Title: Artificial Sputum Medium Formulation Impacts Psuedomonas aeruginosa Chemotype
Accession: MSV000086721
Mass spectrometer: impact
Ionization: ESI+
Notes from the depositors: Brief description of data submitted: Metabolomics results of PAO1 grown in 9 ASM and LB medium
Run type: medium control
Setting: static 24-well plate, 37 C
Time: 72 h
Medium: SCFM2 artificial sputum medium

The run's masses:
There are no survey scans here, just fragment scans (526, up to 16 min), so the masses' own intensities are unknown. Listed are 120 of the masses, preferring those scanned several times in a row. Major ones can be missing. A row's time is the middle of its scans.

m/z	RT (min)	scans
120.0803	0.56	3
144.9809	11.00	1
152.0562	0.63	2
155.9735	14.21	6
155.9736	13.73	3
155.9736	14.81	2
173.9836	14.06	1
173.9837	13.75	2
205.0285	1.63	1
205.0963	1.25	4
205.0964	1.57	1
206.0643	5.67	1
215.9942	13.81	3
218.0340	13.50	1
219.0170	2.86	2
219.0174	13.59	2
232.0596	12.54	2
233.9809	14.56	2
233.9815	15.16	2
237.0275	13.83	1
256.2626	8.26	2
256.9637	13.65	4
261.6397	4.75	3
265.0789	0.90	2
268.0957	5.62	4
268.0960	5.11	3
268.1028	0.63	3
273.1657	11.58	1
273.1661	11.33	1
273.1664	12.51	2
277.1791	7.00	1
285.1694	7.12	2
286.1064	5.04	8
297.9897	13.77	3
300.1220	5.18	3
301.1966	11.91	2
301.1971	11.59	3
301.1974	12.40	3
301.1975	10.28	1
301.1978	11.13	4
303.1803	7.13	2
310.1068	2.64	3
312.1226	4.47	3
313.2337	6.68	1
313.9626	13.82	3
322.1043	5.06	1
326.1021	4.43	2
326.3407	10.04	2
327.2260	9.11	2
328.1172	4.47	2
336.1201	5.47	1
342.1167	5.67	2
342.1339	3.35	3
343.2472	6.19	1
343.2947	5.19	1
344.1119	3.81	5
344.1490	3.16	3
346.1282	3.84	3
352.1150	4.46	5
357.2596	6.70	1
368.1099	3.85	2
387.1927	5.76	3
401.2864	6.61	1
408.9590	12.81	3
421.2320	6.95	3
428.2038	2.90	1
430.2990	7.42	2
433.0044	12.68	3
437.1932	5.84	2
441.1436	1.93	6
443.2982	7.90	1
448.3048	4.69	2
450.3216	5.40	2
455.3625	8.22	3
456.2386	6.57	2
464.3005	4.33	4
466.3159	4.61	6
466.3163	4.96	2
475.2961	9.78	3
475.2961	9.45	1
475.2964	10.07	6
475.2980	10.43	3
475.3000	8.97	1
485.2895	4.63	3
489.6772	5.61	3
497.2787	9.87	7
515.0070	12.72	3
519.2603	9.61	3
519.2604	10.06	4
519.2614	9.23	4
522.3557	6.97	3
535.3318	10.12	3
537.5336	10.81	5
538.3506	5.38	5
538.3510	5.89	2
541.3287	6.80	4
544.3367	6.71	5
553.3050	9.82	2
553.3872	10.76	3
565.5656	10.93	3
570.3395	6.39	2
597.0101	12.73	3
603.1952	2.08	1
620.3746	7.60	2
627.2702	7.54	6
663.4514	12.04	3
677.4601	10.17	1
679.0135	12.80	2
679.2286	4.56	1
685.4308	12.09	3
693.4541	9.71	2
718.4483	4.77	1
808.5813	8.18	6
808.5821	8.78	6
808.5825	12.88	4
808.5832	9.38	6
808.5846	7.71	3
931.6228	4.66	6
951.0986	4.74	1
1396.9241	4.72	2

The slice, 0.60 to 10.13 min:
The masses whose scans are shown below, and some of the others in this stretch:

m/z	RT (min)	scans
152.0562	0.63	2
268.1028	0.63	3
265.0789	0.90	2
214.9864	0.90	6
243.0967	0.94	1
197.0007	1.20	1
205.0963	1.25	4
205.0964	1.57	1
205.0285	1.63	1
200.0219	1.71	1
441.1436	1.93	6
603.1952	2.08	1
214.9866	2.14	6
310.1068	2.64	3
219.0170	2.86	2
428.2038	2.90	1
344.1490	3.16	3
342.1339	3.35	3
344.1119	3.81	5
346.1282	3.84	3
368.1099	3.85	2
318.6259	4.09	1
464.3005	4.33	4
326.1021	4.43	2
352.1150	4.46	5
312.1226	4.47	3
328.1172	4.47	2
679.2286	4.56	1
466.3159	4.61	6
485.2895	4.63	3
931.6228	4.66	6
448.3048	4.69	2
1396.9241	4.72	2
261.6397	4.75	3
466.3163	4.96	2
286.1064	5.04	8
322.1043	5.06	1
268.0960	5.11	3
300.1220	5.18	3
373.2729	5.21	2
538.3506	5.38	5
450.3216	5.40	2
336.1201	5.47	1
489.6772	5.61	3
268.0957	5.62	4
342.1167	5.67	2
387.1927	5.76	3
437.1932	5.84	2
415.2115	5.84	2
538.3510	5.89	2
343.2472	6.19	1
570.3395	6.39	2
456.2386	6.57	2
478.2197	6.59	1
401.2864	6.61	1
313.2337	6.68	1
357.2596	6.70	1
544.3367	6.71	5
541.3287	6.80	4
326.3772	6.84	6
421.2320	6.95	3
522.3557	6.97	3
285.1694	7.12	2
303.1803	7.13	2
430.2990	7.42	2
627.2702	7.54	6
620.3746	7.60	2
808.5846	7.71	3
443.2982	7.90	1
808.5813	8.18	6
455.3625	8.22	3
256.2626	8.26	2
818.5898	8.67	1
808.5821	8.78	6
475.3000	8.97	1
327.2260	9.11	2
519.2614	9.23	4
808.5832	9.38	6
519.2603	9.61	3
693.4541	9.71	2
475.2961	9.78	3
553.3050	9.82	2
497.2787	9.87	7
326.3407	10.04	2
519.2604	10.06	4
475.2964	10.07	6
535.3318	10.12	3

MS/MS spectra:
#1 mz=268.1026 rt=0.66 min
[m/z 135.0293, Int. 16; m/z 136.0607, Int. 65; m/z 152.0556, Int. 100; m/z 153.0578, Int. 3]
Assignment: Likely Adenosine, Nc1ncnc2c1ncn2C1OC(CO)C(O)C1O or a close isomer (C10H13N5O4, [M+H]+).
Structure candidates for C10H13N5O4 [M+H]+, most likely first:
- Adenosine, Nc1ncnc2c1ncn2C1OC(CO)C(O)C1O (0.41)
- not listed (0.59)
Peak formulas, by exact mass:
- 135.0293: C5H3N4O+ (loss of C5H11NO3)
- 136.0607: C5H6N5+ (loss of C5H8O4)
- 152.0556: C5H6N5O+ (loss of C5H8O3)

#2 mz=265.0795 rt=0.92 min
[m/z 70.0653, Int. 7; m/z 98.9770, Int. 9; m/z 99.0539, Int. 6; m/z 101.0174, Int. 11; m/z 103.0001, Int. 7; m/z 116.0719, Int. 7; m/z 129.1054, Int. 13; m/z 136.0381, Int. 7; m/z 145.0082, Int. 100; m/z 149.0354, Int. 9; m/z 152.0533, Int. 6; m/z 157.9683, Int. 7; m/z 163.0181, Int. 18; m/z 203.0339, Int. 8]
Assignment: Best ion formula, uncertain: C10H14N2NaO5+. This ion alone may not settle the call. Some main peaks are unassigned, so the spectrum may be mixed.

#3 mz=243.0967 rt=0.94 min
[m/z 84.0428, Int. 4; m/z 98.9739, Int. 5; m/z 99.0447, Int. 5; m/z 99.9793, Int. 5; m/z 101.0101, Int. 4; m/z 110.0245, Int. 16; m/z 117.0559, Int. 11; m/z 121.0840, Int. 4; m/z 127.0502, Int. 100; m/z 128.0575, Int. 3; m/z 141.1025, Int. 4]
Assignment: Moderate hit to Thymidine, C1(O)CC(n2cc(C)c(=O)[nH]c2=O)OC1CO; C10H14N2O5 as [M+H]+. The formula is firmer than the structure. Ambiguous: 5-Methyl-3-deoxyuridine (Cc1cn(C2OC(CO)CC2O)c(=O)nc1O) fits too.
Peak formulas, by exact mass:
- 84.0428: C4H6NO+ (loss of C6H9NO4)
- 99.0447: C5H7O2+ (loss of C5H8N2O3)
- 110.0245: C5H4NO2+ (loss of C5H11NO3)
- 127.0502: C5H7N2O2+ (loss of C5H8O3)

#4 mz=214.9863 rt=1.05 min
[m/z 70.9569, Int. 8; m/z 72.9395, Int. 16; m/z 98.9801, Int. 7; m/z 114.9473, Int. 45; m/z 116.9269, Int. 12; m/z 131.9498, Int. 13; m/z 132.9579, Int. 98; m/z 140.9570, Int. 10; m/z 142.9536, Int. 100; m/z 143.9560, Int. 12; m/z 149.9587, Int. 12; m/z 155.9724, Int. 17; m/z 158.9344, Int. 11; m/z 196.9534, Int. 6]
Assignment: Reads as inorganic or metal-containing ion.

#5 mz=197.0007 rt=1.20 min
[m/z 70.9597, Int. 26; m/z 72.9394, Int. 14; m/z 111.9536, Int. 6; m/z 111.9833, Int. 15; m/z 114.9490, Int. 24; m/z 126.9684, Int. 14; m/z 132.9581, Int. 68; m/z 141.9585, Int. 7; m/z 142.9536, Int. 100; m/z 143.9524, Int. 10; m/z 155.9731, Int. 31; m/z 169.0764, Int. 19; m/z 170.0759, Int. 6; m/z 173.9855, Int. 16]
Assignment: Reads as inorganic or metal-containing ion.

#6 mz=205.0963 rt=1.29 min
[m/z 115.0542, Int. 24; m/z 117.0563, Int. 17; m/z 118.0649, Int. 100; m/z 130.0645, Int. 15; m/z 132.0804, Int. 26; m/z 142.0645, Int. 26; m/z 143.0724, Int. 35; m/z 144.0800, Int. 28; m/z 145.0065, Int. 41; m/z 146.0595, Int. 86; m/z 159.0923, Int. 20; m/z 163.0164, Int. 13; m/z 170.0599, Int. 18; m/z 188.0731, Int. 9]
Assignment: [M+H]+ of C11H12N2O2; best candidate, uncertain: Tryptophan, NC(Cc1c[nH]c2ccccc12)C(=O)O. Class: Indoles and derivatives.
Structure candidates for C11H12N2O2 [M+H]+, most likely first:
- Tryptophan, NC(Cc1c[nH]c2ccccc12)C(=O)O (0.70)
- not listed (0.30)
Peak formulas, by exact mass:
- 115.0542: C9H7+ (loss of C2H6N2O2)
- 118.0649: C8H8N+ (loss of C3H5NO2)
- 130.0645: C9H8N+ (loss of C2H5NO2)
- 132.0804: C9H10N+ (loss of C2H3NO2)
- 142.0645: C10H8N+ (loss of CH5NO2)
- 144.0800: C10H10N+ (loss of CH3NO2)
- 146.0595: C9H8NO+ (loss of C2H5NO)
- 159.0923: C10H11N2+ (loss of CH2O2)
- 170.0599: C11H8NO+ (loss of H2O + NH3)

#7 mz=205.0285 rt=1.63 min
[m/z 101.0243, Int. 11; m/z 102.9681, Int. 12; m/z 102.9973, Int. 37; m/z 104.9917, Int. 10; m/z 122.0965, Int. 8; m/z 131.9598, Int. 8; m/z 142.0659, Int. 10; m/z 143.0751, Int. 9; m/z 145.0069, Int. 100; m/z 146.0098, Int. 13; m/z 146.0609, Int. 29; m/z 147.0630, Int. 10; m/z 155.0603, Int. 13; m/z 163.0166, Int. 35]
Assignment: Precursor loses C2H4O2 to 145.0069.

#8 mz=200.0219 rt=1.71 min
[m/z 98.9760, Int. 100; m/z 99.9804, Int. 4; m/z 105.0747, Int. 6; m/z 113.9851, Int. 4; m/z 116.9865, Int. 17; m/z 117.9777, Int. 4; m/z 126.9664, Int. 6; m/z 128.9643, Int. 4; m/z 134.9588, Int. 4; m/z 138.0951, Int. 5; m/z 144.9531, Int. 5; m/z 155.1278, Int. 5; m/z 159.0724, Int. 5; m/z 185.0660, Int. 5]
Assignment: Reads as inorganic or metal-containing ion. A better scan would help confirm this.

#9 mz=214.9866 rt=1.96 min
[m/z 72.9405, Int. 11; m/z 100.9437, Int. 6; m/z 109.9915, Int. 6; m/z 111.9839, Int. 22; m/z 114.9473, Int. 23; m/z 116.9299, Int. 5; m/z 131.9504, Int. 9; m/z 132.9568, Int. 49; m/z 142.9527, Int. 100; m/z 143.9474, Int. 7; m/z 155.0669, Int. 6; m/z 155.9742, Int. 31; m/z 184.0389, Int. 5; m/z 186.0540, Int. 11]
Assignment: Reads as inorganic or metal-containing ion.

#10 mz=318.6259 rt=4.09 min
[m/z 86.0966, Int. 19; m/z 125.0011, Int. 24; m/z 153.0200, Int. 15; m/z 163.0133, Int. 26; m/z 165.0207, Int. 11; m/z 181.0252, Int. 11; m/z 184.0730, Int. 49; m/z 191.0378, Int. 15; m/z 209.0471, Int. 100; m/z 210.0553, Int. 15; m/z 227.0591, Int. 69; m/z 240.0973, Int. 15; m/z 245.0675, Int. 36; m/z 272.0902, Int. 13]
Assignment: Unknown.

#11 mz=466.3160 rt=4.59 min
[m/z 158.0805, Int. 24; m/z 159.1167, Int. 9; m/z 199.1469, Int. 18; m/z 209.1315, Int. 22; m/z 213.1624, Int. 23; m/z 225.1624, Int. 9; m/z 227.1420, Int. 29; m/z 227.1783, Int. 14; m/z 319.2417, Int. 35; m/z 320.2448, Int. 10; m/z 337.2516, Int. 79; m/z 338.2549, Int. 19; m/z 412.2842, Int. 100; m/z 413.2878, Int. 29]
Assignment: [M+H]+ of glycocholic acid (C26H43NO6); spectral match. C(N=C(O)CCC(C)C1CCC2C3C(O)CC4CC(O)CCC4(C)C3CC(O)C12C)C(=O)O Regioisomers cannot be ruled out by MS2.
Peak formulas, by exact mass:
- 158.0805: C7H12NO3+ (piece *C(C)CCC(O)=NCC(=O)O)
- 159.1167: C12H15+
- 199.1469: C15H19+
- 209.1315: C16H17+
- 213.1624: C16H21+
- 225.1624: C17H21+
- 227.1420: C16H19O+
- 227.1783: C17H23+
- 319.2417: C24H31+
- 337.2516: C24H33O+
- 412.2842: C26H38NO3+ (loss of 3 H2O)

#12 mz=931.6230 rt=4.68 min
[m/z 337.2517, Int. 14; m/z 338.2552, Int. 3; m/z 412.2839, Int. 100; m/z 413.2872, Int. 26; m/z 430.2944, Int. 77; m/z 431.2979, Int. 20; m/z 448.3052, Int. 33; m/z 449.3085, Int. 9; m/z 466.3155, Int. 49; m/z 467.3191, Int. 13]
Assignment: Elutes with scan 11, and the two masses fit one molecule, C26H43NO6, as [M+H]+ there and [2M+H]+ here. The ion is then C52H87N2O12+.
Peak formulas, by exact mass:
- 337.2517: C24H33O+
- 412.2839: C26H38NO3+
- 430.2944: C26H40NO4+
- 448.3052: C26H42NO5+
- 466.3155: C26H44NO6+

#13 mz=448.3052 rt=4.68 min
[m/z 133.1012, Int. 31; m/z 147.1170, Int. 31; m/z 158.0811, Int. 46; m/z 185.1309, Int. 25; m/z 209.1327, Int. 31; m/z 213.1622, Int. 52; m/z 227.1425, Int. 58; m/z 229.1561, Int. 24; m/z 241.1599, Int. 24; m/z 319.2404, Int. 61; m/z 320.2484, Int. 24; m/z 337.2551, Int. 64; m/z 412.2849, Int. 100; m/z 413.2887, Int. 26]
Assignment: Ion formula C26H42NO5+; adduct and structure open.
Peak formulas, by exact mass:
- 133.1012: C10H13+
- 147.1170: C11H15+
- 158.0811: C7H12NO3+
- 185.1309: C14H17+
- 209.1327: C16H17+
- 213.1622: C16H21+
- 227.1425: C16H19O+
- 229.1561: C16H21O+
- 319.2404: C24H31+
- 412.2849: C26H38NO3+ (loss of 2 H2O)

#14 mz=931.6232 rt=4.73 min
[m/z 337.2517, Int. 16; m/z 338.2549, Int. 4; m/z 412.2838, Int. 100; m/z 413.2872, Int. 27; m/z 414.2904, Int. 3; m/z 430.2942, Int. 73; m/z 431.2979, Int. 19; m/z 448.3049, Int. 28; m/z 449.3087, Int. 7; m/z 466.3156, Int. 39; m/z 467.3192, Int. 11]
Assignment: Appears at about the same time as scan 11, and the two masses fit one molecule, C26H43NO6, as [M+H]+ there and [2M+H]+ here. That would make the ion C52H87N2O12+.
Peak formulas, by exact mass:
- 337.2517: C24H33O+
- 412.2838: C26H38NO3+
- 430.2942: C26H40NO4+
- 448.3049: C26H42NO5+
- 466.3156: C26H44NO6+

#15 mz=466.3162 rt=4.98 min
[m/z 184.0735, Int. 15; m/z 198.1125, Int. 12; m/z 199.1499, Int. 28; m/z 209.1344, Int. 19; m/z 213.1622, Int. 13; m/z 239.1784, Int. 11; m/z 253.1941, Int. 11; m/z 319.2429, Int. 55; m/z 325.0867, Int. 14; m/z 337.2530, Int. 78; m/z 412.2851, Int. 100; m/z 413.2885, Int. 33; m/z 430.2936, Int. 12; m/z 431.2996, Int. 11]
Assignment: glycocholic acid, CC(CCC(=O)NCC(=O)O)C1CCC2C3C(O)CC4CC(O)CCC4(C)C3CC(O)C12C or a close isomer (C26H43NO6, [M+H]+). Class: Steroids and steroid derivatives.
Structure candidates for C26H43NO6 [M+H]+, most likely first:
- glycocholic acid, CC(CCC(=O)NCC(=O)O)C1CCC2C3C(O)CC4CC(O)CCC4(C)C3CC(O)C12C (0.48)
- CC(CCC(=O)NCC(=O)O)C1CCC2C3(O)CCC4CC(O)CCC4(C)C3CC(O)C12C (0.17)
- not listed (0.35)
Peak formulas, by exact mass:
- 198.1125: C10H16NO3+
- 213.1622: C16H21+
- 239.1784: C18H23+
- 253.1941: C19H25+
- 319.2429: C24H31+
- 337.2530: C24H33O+
- 412.2851: C26H38NO3+ (loss of 3 H2O)
- 430.2936: C26H40NO4+ (loss of 2 H2O)

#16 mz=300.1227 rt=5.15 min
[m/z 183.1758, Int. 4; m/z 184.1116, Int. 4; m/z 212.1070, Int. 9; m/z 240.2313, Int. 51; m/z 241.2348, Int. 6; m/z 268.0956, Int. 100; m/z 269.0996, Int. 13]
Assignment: C17H18NO4+; most likely C17H17NO4 as [M+H]+. No structure assigned.
Structure candidates for C17H17NO4 [M+H]+, most likely first:
- COC(=O)c1cc2cc3c4c(c2oc1=O)CCCN4CCC3 (in silico) (0.21)
- not listed (0.79)
Peak formulas, by exact mass:
- 212.1070: C14H14NO+ (loss of C3H4O3)
- 268.0956: C16H14NO3+ (loss of CH4O)

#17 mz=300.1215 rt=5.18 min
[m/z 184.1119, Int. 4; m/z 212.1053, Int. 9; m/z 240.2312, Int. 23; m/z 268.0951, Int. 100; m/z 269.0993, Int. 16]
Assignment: C17H18NO4+; most likely C17H17NO4 as [M+H]+. No structure assigned.
Structure candidates for C17H17NO4 [M+H]+, most likely first:
- COC(=O)c1cc2cc3c4c(c2oc1=O)CCCN4CCC3 (in silico) (0.21)
- not listed (0.79)
Peak formulas, by exact mass:
- 212.1053: C14H14NO+ (loss of C3H4O3)
- 268.0951: C16H14NO3+ (loss of CH4O)

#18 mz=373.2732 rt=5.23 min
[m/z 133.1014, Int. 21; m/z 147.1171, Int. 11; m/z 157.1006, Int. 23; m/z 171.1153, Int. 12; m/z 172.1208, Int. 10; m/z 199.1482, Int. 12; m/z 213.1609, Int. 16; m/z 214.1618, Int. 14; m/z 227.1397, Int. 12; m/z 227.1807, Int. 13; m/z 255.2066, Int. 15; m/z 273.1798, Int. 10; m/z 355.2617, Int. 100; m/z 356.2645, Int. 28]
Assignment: Ion formula C24H37O3+; adduct and structure open.
Peak formulas, by exact mass:
- 133.1014: C10H13+
- 147.1171: C11H15+
- 157.1006: C12H13+
- 171.1153: C13H15+
- 199.1482: C15H19+ (loss of C9H18O3)
- 355.2617: C24H35O2+ (loss of H2O)

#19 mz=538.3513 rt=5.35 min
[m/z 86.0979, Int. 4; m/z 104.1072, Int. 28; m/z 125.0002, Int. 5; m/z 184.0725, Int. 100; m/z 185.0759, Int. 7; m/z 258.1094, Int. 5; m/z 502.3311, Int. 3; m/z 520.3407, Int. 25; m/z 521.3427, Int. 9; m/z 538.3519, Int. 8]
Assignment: C26H53NO8P+; most likely C26H52NO8P as [M+H]+. No structure assigned. Class: Glycerophospholipids.
Peak formulas, by exact mass:
- 104.1072: C5H14NO+
- 125.0002: C2H6O4P+
- 184.0725: C5H15NO4P+
- 520.3407: C26H51NO7P+ (loss of H2O)
- 538.3519: C26H53NO8P+ (precursor)

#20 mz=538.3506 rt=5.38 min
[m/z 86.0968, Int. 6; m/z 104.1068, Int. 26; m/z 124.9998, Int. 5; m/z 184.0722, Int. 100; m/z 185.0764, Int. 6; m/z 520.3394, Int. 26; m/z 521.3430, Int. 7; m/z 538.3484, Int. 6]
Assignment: C26H53NO8P+; most likely C26H52NO8P as [M+H]+. No structure assigned.
Peak formulas, by exact mass:
- 86.0968: C5H12N+
- 104.1068: C5H14NO+
- 124.9998: C2H6O4P+
- 184.0722: C5H15NO4P+
- 520.3394: C26H51NO7P+ (loss of H2O)
- 538.3484: C26H53NO8P+ (precursor)

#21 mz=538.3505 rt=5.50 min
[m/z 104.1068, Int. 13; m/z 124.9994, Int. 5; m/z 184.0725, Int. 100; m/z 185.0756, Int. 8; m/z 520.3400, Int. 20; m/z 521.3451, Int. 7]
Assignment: C26H53NO8P+; most likely C26H52NO8P as [M+H]+. No structure assigned. Class: Glycerophospholipids.
Peak formulas, by exact mass:
- 104.1068: C5H14NO+
- 124.9994: C2H6O4P+
- 184.0725: C5H15NO4P+
- 520.3400: C26H51NO7P+ (loss of H2O)

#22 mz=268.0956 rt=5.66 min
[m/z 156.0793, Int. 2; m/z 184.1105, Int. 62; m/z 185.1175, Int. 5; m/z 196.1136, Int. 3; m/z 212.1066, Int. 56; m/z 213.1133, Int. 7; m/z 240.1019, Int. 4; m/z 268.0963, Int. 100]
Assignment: Ion formula C16H14NO3+; adduct and structure open. Class: Coumarins and derivatives.
Peak formulas, by exact mass:
- 184.1105: C13H14N+ (loss of C3O3)
- 212.1066: C14H14NO+ (loss of C2O2)
- 240.1019: C15H14NO2+ (loss of CO)
- 268.0963: C16H14NO3+ (precursor)

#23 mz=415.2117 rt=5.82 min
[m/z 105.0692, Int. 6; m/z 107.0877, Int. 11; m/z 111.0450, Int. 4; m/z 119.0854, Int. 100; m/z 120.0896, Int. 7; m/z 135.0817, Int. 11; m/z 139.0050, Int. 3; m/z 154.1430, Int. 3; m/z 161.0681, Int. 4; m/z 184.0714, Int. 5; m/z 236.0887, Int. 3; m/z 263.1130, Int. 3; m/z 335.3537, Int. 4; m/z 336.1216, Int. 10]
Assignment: C24H31O6+; most likely C24H30O6 as [M+H]+. No structure assigned.
Peak formulas, by exact mass:
- 105.0692: C8H9+
- 119.0854: C9H11+

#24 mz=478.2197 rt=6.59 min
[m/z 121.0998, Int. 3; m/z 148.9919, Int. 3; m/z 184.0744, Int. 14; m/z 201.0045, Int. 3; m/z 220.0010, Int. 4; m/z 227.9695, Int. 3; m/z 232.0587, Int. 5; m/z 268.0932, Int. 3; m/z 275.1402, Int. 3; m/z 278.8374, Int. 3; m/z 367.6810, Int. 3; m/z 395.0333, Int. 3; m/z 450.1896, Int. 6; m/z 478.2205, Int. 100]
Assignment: Precursor loses C2H4 to 450.1896, C8H13NO5 to 275.1402.

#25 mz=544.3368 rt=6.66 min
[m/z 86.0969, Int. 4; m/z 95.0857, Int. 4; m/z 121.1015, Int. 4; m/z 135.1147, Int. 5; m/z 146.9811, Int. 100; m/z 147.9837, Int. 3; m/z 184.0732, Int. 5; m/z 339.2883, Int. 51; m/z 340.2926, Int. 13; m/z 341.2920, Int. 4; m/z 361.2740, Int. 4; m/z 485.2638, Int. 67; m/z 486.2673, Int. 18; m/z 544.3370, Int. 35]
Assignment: C26H52NNaO7P+; most likely C26H52NO7P as [M+Na]+. No structure assigned.
Peak formulas, by exact mass:
- 86.0969: C5H12N+
- 146.9811: C2H5NaO4P+
- 361.2740: C23H37O3+
- 485.2638: C23H43NaO7P+ (loss of C3H9N)
- 544.3370: C26H52NNaO7P+ (precursor)

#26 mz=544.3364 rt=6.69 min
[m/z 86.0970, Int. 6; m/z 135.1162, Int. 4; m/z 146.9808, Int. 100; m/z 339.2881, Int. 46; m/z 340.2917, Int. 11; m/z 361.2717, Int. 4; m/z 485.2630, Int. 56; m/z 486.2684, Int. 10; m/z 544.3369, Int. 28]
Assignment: C26H52NNaO7P+; most likely C26H52NO7P as [M+Na]+. No structure assigned.
Peak formulas, by exact mass:
- 86.0970: C5H12N+
- 146.9808: C2H5NaO4P+
- 485.2630: C23H43NaO7P+ (loss of C3H9N)
- 544.3369: C26H52NNaO7P+ (precursor)

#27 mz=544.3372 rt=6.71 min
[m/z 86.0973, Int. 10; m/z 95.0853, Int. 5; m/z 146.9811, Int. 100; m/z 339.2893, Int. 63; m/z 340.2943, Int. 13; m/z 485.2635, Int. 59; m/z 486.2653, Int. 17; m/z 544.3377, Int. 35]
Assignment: C26H52NNaO7P+; most likely C26H52NO7P as [M+Na]+. No structure assigned.
Peak formulas, by exact mass:
- 86.0973: C5H12N+
- 95.0853: C7H11+
- 146.9811: C2H5NaO4P+
- 339.2893: C21H39O3+
- 485.2635: C23H43NaO7P+ (loss of C3H9N)
- 544.3377: C26H52NNaO7P+ (precursor)

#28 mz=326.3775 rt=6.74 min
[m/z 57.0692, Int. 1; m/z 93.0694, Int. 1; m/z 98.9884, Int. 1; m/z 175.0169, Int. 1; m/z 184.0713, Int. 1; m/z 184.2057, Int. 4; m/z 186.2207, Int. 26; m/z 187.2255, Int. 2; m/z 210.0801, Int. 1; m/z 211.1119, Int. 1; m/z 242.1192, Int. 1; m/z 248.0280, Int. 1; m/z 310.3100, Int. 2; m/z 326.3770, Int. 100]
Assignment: Ion formula C22H48N+; adduct and structure open.
Peak formulas, by exact mass:
- 184.2057: C12H26N+ (loss of C10H22)
- 186.2207: C12H28N+ (loss of C10H20)
- 326.3770: C22H48N+ (precursor)

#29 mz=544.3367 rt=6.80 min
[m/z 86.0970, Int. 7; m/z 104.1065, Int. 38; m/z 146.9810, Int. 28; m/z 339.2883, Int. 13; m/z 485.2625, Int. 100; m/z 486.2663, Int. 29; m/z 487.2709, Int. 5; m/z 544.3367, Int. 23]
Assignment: Level 3: C26H52NO7P | [M+Na]+ | LPC 18:1 or isomer.
Peak formulas, by exact mass:
- 86.0970: C5H12N+
- 104.1065: C5H14NO+
- 146.9810: C2H5NaO4P+
- 485.2625: C23H43NaO7P+ (loss of C3H9N)
- 544.3367: C26H52NNaO7P+ (precursor)

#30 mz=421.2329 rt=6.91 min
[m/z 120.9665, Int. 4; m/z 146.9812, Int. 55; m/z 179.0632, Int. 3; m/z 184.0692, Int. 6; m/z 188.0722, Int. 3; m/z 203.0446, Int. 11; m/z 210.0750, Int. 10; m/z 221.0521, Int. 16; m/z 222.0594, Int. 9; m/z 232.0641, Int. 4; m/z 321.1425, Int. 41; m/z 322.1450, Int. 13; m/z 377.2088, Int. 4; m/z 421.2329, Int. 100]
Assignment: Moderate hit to Tri(butoxyethyl)phosphate, CCCCOCCOP(=O)(OCCOCCCC)OCCOCCCC; C18H39O7P as [M+Na]+. The formula is firmer than the structure.
Peak formulas, by exact mass:
- 146.9812: C2H5NaO4P+
- 321.1425: C12H27NaO6P+ (loss of C6H12O)
- 421.2329: C18H39NaO7P+ (precursor)

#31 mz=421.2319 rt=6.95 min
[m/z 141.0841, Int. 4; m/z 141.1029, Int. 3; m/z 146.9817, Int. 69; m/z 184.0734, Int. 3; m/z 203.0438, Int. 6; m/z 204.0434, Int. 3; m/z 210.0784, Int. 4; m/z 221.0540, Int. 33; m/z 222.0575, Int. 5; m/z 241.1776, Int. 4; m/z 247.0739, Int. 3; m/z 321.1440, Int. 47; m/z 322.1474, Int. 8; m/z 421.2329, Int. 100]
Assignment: Tri(butoxyethyl)phosphate, C18H39O7P, [M+Na]+, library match (level 2). SMILES CCCCOCCOP(=O)(OCCOCCCC)OCCOCCCC.
Peak formulas, by exact mass:
- 146.9817: C2H5NaO4P+
- 203.0438: C6H13NaO4P+
- 221.0540: C6H15NaO5P+
- 321.1440: C12H27NaO6P+ (loss of C6H12O)
- 421.2329: C18H39NaO7P+ (precursor)

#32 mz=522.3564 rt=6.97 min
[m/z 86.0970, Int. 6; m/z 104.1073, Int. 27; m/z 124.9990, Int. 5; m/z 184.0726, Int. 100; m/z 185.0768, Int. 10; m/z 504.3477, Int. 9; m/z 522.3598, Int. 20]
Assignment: Level 3: LPC 18:1 | C26H52NO7P | [M+H]+.
Peak formulas, by exact mass:
- 86.0970: C5H12N+
- 104.1073: C5H14NO+
- 124.9990: C2H6O4P+
- 184.0726: C5H15NO4P+
- 522.3598: C26H53NO7P+ (precursor)

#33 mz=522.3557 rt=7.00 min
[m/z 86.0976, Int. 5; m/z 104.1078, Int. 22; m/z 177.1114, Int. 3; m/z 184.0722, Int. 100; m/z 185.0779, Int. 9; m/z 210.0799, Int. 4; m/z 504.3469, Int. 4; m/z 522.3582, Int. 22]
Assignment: Lipid: LPC 18:1 (C26H52NO7P, [M+H]+).
Peak formulas, by exact mass:
- 104.1078: C5H14NO+
- 184.0722: C5H15NO4P+
- 522.3582: C26H53NO7P+ (precursor)

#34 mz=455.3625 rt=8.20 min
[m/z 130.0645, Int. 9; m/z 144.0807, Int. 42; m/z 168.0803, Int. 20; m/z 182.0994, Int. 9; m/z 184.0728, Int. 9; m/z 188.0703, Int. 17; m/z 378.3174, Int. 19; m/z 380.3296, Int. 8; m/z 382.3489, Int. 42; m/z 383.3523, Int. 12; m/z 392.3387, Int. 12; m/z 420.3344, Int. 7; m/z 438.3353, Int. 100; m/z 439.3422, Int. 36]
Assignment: C29H47N2O2+; most likely C29H46N2O2 as [M+H]+. No structure assigned.
Structure candidates for C29H46N2O2 [M+H]+, most likely first:
- CCCCCCCCCCCCCCCCCC1NC(C(=O)O)Cc2c1[nH]c1ccccc21 (in silico) (0.20)
- not listed (0.80)
Peak formulas, by exact mass:
- 130.0645: C9H8N+
- 144.0807: C10H10N+
- 168.0803: C12H10N+
- 188.0703: C11H10NO2+
- 380.3296: C27H42N+ (loss of C2H5NO2)
- 438.3353: C29H44NO2+ (loss of NH3)

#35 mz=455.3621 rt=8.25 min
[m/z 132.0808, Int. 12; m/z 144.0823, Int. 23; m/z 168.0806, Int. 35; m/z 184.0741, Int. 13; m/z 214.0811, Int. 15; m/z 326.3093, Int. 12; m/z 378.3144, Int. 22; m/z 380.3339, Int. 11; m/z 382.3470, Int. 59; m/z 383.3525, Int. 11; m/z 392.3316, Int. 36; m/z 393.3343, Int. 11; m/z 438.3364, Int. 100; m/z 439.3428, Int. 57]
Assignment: C29H47N2O2+; most likely C29H46N2O2 as [M+H]+. No structure assigned.
Structure candidates for C29H46N2O2 [M+H]+, most likely first:
- CCCCCCCCCCCCCCCCCC1NC(C(=O)O)Cc2c1[nH]c1ccccc21 (in silico) (0.20)
- not listed (0.80)
Peak formulas, by exact mass:
- 132.0808: C9H10N+
- 168.0806: C12H10N+
- 378.3144: C27H40N+ (loss of C2H7NO2)
- 382.3470: C27H44N+ (loss of C2H3NO2)
- 392.3316: C28H42N+ (loss of CH5NO2)
- 438.3364: C29H44NO2+ (loss of NH3)

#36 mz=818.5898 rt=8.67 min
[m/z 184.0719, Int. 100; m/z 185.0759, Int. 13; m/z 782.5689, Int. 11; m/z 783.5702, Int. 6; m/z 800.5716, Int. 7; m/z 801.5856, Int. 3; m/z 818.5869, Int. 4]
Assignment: Probably PC 36:2;O2, C44H84NO10P, as [M+H]+.
Peak formulas, by exact mass:
- 184.0719: C5H15NO4P+
- 782.5689: C44H81NO8P+ (loss of 2 H2O)
- 800.5716: C44H83NO9P+ (loss of H2O)

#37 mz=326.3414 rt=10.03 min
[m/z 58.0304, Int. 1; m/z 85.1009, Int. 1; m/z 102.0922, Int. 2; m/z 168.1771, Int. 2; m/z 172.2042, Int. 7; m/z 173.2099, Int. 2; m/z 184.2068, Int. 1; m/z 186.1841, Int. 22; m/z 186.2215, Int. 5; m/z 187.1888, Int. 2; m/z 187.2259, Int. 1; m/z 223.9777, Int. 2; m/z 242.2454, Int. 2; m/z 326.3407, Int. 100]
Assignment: C21H44NO+; most likely C21H43NO as [M+H]+. No structure assigned. Class: Fatty Acyls.
Structure candidates for C21H43NO [M+H]+, most likely first:
- N-decyl-N-methyldecanamide, CCCCCCCCCCN(C)C(=O)CCCCCCCCC (0.49)
- N-decylundecanamide, CCCCCCCCCCNC(=O)CCCCCCCCCC (0.19)
- not listed (0.32)
Peak formulas, by exact mass:
- 85.1009: C6H13+
- 102.0922: C5H12NO+
- 172.2042: C11H26N+ (loss of C10H18O)
- 184.2068: C12H26N+ (loss of C9H18O)
- 186.1841: C11H24NO+ (loss of C10H20)
- 186.2215: C12H28N+ (loss of C9H16O)
- 242.2454: C15H32NO+ (loss of C6H12)
- 326.3407: C21H44NO+ (precursor)

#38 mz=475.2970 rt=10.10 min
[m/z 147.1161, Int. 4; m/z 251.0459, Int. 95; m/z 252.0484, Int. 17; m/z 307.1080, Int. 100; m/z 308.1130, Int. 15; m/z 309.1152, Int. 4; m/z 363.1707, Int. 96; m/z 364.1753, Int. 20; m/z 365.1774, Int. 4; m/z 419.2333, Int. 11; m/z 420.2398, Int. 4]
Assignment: C28H44O4P+; most likely C28H43O4P as [M+H]+. No structure assigned.
Peak formulas, by exact mass:
- 251.0459: C12H12O4P+
- 307.1080: C16H20O4P+ (loss of C12H24)
- 363.1707: C20H28O4P+ (loss of C8H16)
- 419.2333: C24H36O4P+ (loss of C4H8)

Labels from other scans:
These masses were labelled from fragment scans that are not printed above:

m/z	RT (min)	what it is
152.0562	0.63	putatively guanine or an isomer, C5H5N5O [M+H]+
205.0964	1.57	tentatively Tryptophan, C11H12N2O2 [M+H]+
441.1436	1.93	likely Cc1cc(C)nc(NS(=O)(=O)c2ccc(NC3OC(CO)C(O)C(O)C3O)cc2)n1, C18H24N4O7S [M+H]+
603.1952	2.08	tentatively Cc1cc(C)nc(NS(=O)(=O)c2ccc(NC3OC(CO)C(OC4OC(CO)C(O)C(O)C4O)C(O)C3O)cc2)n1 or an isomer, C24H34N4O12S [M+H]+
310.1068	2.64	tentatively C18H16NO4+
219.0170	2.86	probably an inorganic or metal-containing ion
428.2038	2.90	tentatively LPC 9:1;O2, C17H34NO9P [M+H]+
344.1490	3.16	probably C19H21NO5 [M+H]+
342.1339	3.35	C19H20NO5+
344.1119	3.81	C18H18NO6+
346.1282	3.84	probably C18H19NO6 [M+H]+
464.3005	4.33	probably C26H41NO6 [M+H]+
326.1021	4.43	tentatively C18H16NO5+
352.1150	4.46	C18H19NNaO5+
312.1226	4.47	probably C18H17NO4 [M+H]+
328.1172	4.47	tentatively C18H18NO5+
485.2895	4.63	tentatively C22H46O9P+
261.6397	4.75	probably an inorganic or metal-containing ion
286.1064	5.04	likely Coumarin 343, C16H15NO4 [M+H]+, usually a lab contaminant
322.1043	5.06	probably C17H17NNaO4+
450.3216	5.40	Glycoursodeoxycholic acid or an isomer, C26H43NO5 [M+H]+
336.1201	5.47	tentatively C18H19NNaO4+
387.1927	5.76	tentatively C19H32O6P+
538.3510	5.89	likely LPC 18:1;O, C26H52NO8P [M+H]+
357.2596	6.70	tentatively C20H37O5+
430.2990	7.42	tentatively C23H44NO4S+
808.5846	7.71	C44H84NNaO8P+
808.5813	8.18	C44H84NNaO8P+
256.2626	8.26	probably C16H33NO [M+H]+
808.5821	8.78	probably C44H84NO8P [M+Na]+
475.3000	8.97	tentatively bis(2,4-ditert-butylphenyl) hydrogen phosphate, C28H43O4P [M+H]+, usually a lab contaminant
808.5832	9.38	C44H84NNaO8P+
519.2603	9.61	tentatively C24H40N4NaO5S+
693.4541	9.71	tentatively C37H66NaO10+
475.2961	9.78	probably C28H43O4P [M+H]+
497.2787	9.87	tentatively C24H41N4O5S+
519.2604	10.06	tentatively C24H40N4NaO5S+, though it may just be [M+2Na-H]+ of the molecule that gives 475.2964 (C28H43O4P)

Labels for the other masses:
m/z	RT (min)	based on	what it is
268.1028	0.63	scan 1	likely Adenosine or an isomer, C10H13N5O4 [M+H]+
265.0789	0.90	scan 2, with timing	probably [M+Na]+ of the molecule that gives 243.0967 (tentatively Thymidine or an isomer)
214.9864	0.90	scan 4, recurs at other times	probably an inorganic or metal-containing ion (perhaps background, or a peak's tail)
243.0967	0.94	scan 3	tentatively Thymidine or an isomer, C10H14N2O5 [M+H]+
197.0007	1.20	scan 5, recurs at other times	probably an inorganic or metal-containing ion (perhaps background, or a peak's tail)
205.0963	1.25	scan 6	tentatively Tryptophan, C11H12N2O2 [M+H]+
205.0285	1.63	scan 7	unknown
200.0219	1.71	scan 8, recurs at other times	probably an inorganic or metal-containing ion (perhaps background, or a peak's tail)
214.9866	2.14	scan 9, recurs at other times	probably an inorganic or metal-containing ion (perhaps background, or a peak's tail)
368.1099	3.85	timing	probably [M+Na]+ of the molecule that gives 346.1282 (C18H19NO6)
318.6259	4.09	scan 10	unknown
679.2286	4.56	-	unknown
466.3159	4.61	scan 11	putatively glycocholic acid, C26H43NO6 [M+H]+
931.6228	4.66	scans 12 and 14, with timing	probably [2M+H]+ of the molecule that gives 466.3159 (putatively glycocholic acid)
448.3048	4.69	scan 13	C26H42NO5+
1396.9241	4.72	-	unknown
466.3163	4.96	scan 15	glycocholic acid or an isomer, C26H43NO6 [M+H]+
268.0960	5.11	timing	probably [M+H-H2O]+ of the molecule that gives 286.1064 (likely Coumarin 343), usually a lab contaminant
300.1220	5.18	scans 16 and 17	probably C17H17NO4 [M+H]+
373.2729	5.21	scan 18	C24H37O3+
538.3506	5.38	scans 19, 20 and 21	probably C26H52NO8P [M+H]+
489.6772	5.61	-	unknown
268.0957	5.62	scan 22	C16H14NO3+
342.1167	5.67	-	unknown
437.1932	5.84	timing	probably [M+Na]+ of the molecule that gives 415.2115 (C24H30O6)
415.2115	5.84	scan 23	probably C24H30O6 [M+H]+
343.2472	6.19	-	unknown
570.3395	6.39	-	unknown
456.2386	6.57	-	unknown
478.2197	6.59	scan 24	unknown
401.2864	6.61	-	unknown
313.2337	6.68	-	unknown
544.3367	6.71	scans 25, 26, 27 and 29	tentatively LPC 18:1 or an isomer, C26H52NO7P [M+Na]+
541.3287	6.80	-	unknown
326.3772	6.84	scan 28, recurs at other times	C22H48N+ (perhaps background, or a peak's tail)
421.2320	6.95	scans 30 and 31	putatively Tri(butoxyethyl)phosphate, C18H39O7P [M+Na]+, usually a lab contaminant
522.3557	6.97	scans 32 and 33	LPC 18:1, C26H52NO7P [M+H]+
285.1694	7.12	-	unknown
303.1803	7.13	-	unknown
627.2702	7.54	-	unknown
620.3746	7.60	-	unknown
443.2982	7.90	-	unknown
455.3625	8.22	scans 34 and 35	probably C29H46N2O2 [M+H]+
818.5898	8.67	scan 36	likely PC 36:2;O2, C44H84NO10P [M+H]+
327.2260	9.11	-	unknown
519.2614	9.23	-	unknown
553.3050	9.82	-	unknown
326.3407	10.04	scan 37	probably C21H43NO [M+H]+
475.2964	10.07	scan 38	probably C28H43O4P [M+H]+
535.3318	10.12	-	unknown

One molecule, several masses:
- At 0.94 min, 2 masses probably come from one molecule, tentatively Thymidine or an isomer (C10H14N2O5): 243.0967 [M+H]+ and 265.0789 [M+Na]+.
- At 3.84 min, 2 masses probably come from one molecule, C18H19NO6: 346.1282 [M+H]+ and 368.1099 [M+Na]+.
- At 4.61 min, 2 masses probably come from one molecule, putatively glycocholic acid (C26H43NO6): 466.3159 [M+H]+ and 931.6228 [2M+H]+.
- At 5.04 min, 2 masses probably come from one molecule, likely Coumarin 343 (C16H15NO4), usually a lab contaminant: 286.1064 [M+H]+ and 268.0960 [M+H-H2O]+.
- At 5.84 min, 2 masses probably come from one molecule, C24H30O6: 415.2115 [M+H]+ and 437.1932 [M+Na]+.